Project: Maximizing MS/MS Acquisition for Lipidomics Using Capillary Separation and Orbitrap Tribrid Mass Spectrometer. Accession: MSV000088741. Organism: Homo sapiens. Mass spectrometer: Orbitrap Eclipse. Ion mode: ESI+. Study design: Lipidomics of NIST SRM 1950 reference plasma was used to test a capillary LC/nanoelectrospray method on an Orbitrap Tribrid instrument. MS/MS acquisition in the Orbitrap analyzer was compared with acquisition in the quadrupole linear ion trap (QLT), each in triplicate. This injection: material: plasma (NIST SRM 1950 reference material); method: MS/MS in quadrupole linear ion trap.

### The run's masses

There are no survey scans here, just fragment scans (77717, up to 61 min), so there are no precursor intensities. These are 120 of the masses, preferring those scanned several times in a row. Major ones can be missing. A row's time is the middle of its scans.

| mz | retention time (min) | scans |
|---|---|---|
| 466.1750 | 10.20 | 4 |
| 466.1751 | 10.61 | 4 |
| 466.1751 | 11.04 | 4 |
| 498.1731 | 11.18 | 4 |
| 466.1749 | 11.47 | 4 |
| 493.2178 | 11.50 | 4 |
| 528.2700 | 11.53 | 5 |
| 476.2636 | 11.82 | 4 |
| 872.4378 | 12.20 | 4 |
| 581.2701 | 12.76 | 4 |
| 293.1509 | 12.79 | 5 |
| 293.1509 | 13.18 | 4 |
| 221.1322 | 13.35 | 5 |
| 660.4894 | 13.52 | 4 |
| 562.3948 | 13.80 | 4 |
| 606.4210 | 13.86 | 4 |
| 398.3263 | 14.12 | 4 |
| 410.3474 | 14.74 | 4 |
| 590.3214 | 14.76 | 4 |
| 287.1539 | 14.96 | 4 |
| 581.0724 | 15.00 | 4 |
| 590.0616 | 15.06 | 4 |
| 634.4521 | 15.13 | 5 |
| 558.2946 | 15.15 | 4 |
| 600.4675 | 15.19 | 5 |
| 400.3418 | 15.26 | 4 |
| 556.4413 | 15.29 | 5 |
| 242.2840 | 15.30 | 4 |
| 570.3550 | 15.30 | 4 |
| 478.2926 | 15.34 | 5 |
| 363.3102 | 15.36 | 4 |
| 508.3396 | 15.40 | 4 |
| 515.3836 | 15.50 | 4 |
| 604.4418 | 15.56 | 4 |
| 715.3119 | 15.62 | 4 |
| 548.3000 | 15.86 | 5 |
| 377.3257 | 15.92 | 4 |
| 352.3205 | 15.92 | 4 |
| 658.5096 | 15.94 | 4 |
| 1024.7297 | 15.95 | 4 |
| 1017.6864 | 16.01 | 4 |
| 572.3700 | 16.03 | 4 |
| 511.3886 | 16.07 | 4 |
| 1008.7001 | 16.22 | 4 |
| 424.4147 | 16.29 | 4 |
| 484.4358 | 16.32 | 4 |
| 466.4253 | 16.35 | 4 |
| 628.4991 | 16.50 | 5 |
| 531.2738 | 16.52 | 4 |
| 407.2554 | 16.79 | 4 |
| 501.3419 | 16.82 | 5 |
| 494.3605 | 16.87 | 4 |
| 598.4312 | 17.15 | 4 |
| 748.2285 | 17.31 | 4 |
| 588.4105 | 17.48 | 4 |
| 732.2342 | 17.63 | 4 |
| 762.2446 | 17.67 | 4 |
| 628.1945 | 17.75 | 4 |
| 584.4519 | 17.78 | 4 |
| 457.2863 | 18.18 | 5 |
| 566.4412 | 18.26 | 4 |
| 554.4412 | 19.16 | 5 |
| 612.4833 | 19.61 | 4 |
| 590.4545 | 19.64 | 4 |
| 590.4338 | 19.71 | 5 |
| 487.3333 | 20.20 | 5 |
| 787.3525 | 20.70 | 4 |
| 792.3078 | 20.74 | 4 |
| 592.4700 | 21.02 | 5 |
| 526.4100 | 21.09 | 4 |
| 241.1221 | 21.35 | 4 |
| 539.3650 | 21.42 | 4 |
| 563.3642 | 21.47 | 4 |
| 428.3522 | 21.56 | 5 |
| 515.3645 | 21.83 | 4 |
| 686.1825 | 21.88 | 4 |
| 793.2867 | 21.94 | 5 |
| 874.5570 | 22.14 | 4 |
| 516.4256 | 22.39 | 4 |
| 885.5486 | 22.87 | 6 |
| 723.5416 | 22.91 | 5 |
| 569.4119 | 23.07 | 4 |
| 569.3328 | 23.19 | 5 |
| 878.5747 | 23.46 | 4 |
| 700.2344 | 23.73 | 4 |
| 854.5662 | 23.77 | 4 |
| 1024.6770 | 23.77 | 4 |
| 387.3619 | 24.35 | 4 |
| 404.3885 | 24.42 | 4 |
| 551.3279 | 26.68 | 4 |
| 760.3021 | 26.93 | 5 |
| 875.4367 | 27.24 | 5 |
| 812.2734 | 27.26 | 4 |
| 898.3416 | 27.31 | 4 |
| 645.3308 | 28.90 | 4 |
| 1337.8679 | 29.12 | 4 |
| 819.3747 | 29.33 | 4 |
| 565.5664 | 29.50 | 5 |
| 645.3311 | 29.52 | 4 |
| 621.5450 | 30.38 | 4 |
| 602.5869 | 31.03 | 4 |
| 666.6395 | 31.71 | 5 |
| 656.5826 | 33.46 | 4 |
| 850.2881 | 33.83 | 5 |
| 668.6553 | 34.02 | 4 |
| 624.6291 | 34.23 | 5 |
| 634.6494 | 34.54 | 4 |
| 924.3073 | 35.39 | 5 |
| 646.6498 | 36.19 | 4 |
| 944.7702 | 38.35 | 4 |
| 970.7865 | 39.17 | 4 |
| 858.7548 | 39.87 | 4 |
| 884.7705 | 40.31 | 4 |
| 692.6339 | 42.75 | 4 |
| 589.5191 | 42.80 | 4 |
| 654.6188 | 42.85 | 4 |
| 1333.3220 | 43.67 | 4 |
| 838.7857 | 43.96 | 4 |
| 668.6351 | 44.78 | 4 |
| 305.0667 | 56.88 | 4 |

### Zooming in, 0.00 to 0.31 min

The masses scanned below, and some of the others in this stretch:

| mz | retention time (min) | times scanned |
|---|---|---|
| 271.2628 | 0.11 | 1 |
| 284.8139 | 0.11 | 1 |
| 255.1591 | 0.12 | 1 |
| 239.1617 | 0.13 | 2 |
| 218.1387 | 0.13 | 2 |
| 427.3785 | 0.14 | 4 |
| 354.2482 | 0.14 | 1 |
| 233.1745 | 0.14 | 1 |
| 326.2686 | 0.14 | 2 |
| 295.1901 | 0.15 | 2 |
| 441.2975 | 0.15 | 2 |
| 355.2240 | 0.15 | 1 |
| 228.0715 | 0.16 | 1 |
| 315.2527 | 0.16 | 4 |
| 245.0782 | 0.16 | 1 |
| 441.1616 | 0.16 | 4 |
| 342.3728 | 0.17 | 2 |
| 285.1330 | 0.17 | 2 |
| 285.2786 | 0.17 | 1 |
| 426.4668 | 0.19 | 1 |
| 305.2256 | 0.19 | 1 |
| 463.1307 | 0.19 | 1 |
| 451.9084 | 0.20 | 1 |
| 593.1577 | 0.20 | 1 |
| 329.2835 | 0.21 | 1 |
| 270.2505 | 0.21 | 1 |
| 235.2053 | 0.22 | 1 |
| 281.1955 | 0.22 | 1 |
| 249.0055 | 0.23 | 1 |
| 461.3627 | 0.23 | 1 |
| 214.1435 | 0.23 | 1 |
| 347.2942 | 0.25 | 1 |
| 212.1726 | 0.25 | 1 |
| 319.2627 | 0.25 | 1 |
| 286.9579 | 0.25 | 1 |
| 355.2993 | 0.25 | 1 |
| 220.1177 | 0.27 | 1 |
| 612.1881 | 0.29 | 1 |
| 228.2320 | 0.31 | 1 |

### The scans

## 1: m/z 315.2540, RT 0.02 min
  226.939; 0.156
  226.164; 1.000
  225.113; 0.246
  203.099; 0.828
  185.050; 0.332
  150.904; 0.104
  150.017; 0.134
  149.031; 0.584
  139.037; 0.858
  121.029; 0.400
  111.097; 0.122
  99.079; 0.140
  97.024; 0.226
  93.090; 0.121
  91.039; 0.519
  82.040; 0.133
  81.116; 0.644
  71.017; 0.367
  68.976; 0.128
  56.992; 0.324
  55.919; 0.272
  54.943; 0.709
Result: No annotation.

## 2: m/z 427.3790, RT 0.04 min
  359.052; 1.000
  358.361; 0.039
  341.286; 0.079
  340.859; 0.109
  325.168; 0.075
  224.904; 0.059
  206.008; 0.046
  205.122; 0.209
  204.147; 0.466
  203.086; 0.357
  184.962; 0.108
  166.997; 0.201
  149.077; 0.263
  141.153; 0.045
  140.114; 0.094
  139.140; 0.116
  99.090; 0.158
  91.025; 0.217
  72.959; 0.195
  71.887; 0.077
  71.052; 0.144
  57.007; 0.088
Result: Tentative composition C26H51O4+. A better scan would help confirm this. Much of the strong signal is not assigned to this ion.

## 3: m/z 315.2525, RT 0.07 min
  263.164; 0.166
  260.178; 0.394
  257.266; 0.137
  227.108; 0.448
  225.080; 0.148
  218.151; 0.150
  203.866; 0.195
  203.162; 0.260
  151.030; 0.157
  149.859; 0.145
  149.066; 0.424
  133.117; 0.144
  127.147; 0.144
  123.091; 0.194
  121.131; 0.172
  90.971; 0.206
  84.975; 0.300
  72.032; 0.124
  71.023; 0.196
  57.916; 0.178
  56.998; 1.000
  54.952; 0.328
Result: Not annotated.

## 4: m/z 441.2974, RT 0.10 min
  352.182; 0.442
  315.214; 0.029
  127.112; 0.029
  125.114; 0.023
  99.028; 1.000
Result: Tentative composition C26H42NaO4+. Another ion of the same compound would help confirm this. Much of the strong signal is not assigned to this ion.

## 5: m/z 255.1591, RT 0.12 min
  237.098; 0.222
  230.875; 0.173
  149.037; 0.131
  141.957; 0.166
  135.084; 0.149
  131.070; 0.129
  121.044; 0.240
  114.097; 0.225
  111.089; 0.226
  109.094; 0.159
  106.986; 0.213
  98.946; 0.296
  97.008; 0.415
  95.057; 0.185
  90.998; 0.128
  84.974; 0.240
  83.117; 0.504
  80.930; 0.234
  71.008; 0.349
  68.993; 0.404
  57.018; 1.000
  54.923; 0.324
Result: No annotation.

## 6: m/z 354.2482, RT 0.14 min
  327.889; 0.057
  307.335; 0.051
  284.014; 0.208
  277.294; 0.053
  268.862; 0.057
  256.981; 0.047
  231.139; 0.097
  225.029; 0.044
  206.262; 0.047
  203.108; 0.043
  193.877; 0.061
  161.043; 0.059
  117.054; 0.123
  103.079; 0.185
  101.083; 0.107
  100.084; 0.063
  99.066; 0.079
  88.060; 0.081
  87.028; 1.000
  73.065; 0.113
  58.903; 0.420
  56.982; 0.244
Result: Not annotated.

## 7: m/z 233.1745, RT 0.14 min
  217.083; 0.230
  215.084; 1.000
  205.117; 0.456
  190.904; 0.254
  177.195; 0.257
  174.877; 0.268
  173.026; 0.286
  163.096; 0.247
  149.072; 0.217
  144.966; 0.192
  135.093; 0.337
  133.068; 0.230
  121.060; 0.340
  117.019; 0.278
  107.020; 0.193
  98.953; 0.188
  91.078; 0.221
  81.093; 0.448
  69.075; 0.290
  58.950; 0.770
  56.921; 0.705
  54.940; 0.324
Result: Not annotated.

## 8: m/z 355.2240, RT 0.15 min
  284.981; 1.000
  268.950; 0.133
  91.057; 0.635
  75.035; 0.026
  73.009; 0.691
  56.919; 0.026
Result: Tentative composition C19H27N6O+. Much of the strong signal is not assigned to this ion.

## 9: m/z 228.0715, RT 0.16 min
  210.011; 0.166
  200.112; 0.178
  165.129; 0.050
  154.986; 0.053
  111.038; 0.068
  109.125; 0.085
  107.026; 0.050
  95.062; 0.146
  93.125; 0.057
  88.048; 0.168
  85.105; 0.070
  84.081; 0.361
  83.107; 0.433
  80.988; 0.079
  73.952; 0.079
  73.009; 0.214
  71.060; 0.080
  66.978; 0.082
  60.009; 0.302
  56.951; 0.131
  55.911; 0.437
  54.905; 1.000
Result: Not annotated.

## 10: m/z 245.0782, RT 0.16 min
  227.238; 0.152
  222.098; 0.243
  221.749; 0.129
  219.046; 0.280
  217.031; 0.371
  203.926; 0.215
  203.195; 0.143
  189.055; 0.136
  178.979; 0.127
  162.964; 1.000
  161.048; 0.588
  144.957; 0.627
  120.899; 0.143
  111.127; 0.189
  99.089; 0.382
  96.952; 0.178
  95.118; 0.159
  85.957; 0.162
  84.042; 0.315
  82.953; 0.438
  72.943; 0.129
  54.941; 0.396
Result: Tentative composition C12H14NaO4+. Much of the strong signal is not assigned to this ion.

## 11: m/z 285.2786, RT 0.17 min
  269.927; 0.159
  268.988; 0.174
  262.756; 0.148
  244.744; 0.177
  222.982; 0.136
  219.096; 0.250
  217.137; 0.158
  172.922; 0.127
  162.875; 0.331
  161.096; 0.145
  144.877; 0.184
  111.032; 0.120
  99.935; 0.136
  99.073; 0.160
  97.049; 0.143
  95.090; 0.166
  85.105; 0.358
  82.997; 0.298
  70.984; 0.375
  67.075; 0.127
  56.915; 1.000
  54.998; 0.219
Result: Tentative composition C18H37O2+. Another ion of the same compound would help confirm this. Much of the strong signal is not assigned to this ion.

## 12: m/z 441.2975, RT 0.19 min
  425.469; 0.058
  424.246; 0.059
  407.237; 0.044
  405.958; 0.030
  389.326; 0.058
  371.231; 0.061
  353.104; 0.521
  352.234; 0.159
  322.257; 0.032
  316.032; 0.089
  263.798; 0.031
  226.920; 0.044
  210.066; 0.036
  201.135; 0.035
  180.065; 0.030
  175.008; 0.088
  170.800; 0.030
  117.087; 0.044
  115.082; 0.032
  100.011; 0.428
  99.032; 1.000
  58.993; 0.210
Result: Tentative composition C26H42NaO4+. Another ion of the same compound would help confirm this. Much of the strong signal is not assigned to this ion.

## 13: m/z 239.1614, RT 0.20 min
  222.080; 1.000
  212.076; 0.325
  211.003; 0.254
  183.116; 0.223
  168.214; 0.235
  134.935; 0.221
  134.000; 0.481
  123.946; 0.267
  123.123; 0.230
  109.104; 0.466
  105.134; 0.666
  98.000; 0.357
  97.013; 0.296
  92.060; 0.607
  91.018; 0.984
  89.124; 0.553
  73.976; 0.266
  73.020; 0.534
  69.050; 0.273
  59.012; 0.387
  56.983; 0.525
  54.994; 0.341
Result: No confident match or formula.

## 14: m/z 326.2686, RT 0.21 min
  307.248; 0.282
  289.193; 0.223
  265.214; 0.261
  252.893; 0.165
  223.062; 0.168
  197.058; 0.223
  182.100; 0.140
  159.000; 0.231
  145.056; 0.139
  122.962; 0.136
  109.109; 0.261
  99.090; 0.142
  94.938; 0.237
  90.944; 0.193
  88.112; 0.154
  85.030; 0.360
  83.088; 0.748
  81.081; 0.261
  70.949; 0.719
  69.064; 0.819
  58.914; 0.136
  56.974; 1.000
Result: Tentative composition C19H36NO3+.

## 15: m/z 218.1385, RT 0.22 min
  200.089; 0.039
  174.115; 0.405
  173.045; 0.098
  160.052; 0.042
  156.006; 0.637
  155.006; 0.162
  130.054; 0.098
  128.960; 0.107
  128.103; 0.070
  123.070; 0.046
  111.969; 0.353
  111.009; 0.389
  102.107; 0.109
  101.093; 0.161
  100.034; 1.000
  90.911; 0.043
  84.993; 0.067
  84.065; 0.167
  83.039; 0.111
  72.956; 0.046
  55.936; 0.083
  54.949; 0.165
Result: Tentative composition C10H20NO4+. Much of the strong signal is not assigned to this ion.

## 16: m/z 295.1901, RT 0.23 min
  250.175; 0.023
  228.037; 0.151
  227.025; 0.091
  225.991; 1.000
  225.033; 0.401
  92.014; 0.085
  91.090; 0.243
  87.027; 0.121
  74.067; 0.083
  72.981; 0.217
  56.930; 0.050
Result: Likely siloxane background ion. A better scan would help confirm this.

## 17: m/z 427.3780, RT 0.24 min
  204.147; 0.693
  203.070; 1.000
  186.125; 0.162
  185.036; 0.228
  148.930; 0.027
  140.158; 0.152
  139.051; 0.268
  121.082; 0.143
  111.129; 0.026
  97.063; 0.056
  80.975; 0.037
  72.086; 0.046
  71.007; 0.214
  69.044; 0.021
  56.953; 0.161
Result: Tentative composition C26H51O4+. Much of the strong signal is not assigned to this ion.

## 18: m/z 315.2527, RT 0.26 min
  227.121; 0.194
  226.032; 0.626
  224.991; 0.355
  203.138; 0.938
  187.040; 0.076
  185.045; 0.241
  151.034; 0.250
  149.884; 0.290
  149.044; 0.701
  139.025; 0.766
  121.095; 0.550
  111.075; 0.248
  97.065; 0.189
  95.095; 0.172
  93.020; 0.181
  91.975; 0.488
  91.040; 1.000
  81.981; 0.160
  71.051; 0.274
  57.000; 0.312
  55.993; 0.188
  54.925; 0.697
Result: Tentative composition C18H35O4+. Much of the strong signal is not assigned to this ion.

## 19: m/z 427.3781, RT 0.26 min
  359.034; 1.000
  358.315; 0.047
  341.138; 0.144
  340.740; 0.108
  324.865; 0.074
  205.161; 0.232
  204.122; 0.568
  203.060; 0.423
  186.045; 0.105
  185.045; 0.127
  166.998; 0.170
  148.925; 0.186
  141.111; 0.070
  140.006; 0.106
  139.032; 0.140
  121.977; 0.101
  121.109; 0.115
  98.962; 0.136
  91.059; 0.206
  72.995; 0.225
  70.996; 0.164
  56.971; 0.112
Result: Composition C26H51O4+; not identified further. A better scan would help confirm this. Much of the strong signal is not assigned to this ion.

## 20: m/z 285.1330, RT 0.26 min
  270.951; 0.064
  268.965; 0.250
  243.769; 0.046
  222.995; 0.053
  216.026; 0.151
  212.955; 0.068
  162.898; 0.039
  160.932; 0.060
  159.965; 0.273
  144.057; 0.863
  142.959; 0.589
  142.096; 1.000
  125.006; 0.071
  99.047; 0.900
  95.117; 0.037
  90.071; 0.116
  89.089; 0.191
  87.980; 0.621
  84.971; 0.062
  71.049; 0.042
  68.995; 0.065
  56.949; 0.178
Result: Tentative composition C14H21O6+. Another ion of the same compound would help confirm this. Much of the strong signal is not assigned to this ion.

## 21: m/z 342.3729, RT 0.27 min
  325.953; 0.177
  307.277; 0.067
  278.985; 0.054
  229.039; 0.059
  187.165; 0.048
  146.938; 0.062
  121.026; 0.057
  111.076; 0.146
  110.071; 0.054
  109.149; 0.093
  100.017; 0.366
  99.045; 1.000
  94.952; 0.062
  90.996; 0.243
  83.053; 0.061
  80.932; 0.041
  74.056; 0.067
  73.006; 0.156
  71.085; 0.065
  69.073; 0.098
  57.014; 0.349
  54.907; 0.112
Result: No confident match or formula.

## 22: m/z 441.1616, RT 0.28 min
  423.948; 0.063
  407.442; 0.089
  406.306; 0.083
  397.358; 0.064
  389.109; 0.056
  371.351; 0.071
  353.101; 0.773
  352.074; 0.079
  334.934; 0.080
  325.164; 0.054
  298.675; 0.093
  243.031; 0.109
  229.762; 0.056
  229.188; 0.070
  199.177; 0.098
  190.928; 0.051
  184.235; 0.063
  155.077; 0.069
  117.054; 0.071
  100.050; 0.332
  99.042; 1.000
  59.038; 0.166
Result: Unassigned.

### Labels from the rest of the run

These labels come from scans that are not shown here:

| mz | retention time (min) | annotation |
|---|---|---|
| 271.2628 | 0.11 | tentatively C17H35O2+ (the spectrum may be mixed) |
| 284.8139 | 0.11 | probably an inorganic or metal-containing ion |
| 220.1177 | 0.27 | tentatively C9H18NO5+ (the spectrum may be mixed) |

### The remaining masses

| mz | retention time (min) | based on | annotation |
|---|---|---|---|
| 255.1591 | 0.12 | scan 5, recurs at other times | unlabelled (perhaps background, or a peak's tail) |
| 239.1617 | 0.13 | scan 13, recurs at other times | unlabelled (perhaps background, or a peak's tail) |
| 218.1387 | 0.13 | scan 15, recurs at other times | tentatively C10H20NO4+ (the spectrum may be mixed) (perhaps background, or a peak's tail) |
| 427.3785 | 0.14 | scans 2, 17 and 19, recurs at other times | tentatively C26H51O4+ (the spectrum may be mixed) (perhaps background, or a peak's tail) |
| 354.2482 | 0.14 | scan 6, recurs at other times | unlabelled (perhaps background, or a peak's tail) |
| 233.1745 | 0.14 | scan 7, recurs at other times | unlabelled (perhaps background, or a peak's tail) |
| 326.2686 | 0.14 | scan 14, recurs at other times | tentatively C19H36NO3+ (perhaps background, or a peak's tail) |
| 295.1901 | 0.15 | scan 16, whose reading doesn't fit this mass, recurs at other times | unlabelled (perhaps background, or a peak's tail) |
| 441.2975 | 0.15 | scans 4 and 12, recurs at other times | tentatively C26H42NaO4+ (the spectrum may be mixed) (perhaps background, or a peak's tail) |
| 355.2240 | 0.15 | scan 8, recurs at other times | tentatively C19H27N6O+ (the spectrum may be mixed) (perhaps background, or a peak's tail) |
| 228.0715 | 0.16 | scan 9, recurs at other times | unlabelled (perhaps background, or a peak's tail) |
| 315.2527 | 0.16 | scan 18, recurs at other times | tentatively C18H35O4+ (the spectrum may be mixed) (perhaps background, or a peak's tail) |
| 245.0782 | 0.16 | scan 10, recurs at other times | tentatively C12H14NaO4+ (the spectrum may be mixed) (perhaps background, or a peak's tail) |
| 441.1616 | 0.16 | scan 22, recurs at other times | unlabelled (perhaps background, or a peak's tail) |
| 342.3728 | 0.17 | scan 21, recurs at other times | unlabelled (perhaps background, or a peak's tail) |
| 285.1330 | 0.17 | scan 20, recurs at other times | tentatively C14H21O6+ (the spectrum may be mixed) (perhaps background, or a peak's tail) |
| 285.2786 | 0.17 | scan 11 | tentatively C18H37O2+ (the spectrum may be mixed) |
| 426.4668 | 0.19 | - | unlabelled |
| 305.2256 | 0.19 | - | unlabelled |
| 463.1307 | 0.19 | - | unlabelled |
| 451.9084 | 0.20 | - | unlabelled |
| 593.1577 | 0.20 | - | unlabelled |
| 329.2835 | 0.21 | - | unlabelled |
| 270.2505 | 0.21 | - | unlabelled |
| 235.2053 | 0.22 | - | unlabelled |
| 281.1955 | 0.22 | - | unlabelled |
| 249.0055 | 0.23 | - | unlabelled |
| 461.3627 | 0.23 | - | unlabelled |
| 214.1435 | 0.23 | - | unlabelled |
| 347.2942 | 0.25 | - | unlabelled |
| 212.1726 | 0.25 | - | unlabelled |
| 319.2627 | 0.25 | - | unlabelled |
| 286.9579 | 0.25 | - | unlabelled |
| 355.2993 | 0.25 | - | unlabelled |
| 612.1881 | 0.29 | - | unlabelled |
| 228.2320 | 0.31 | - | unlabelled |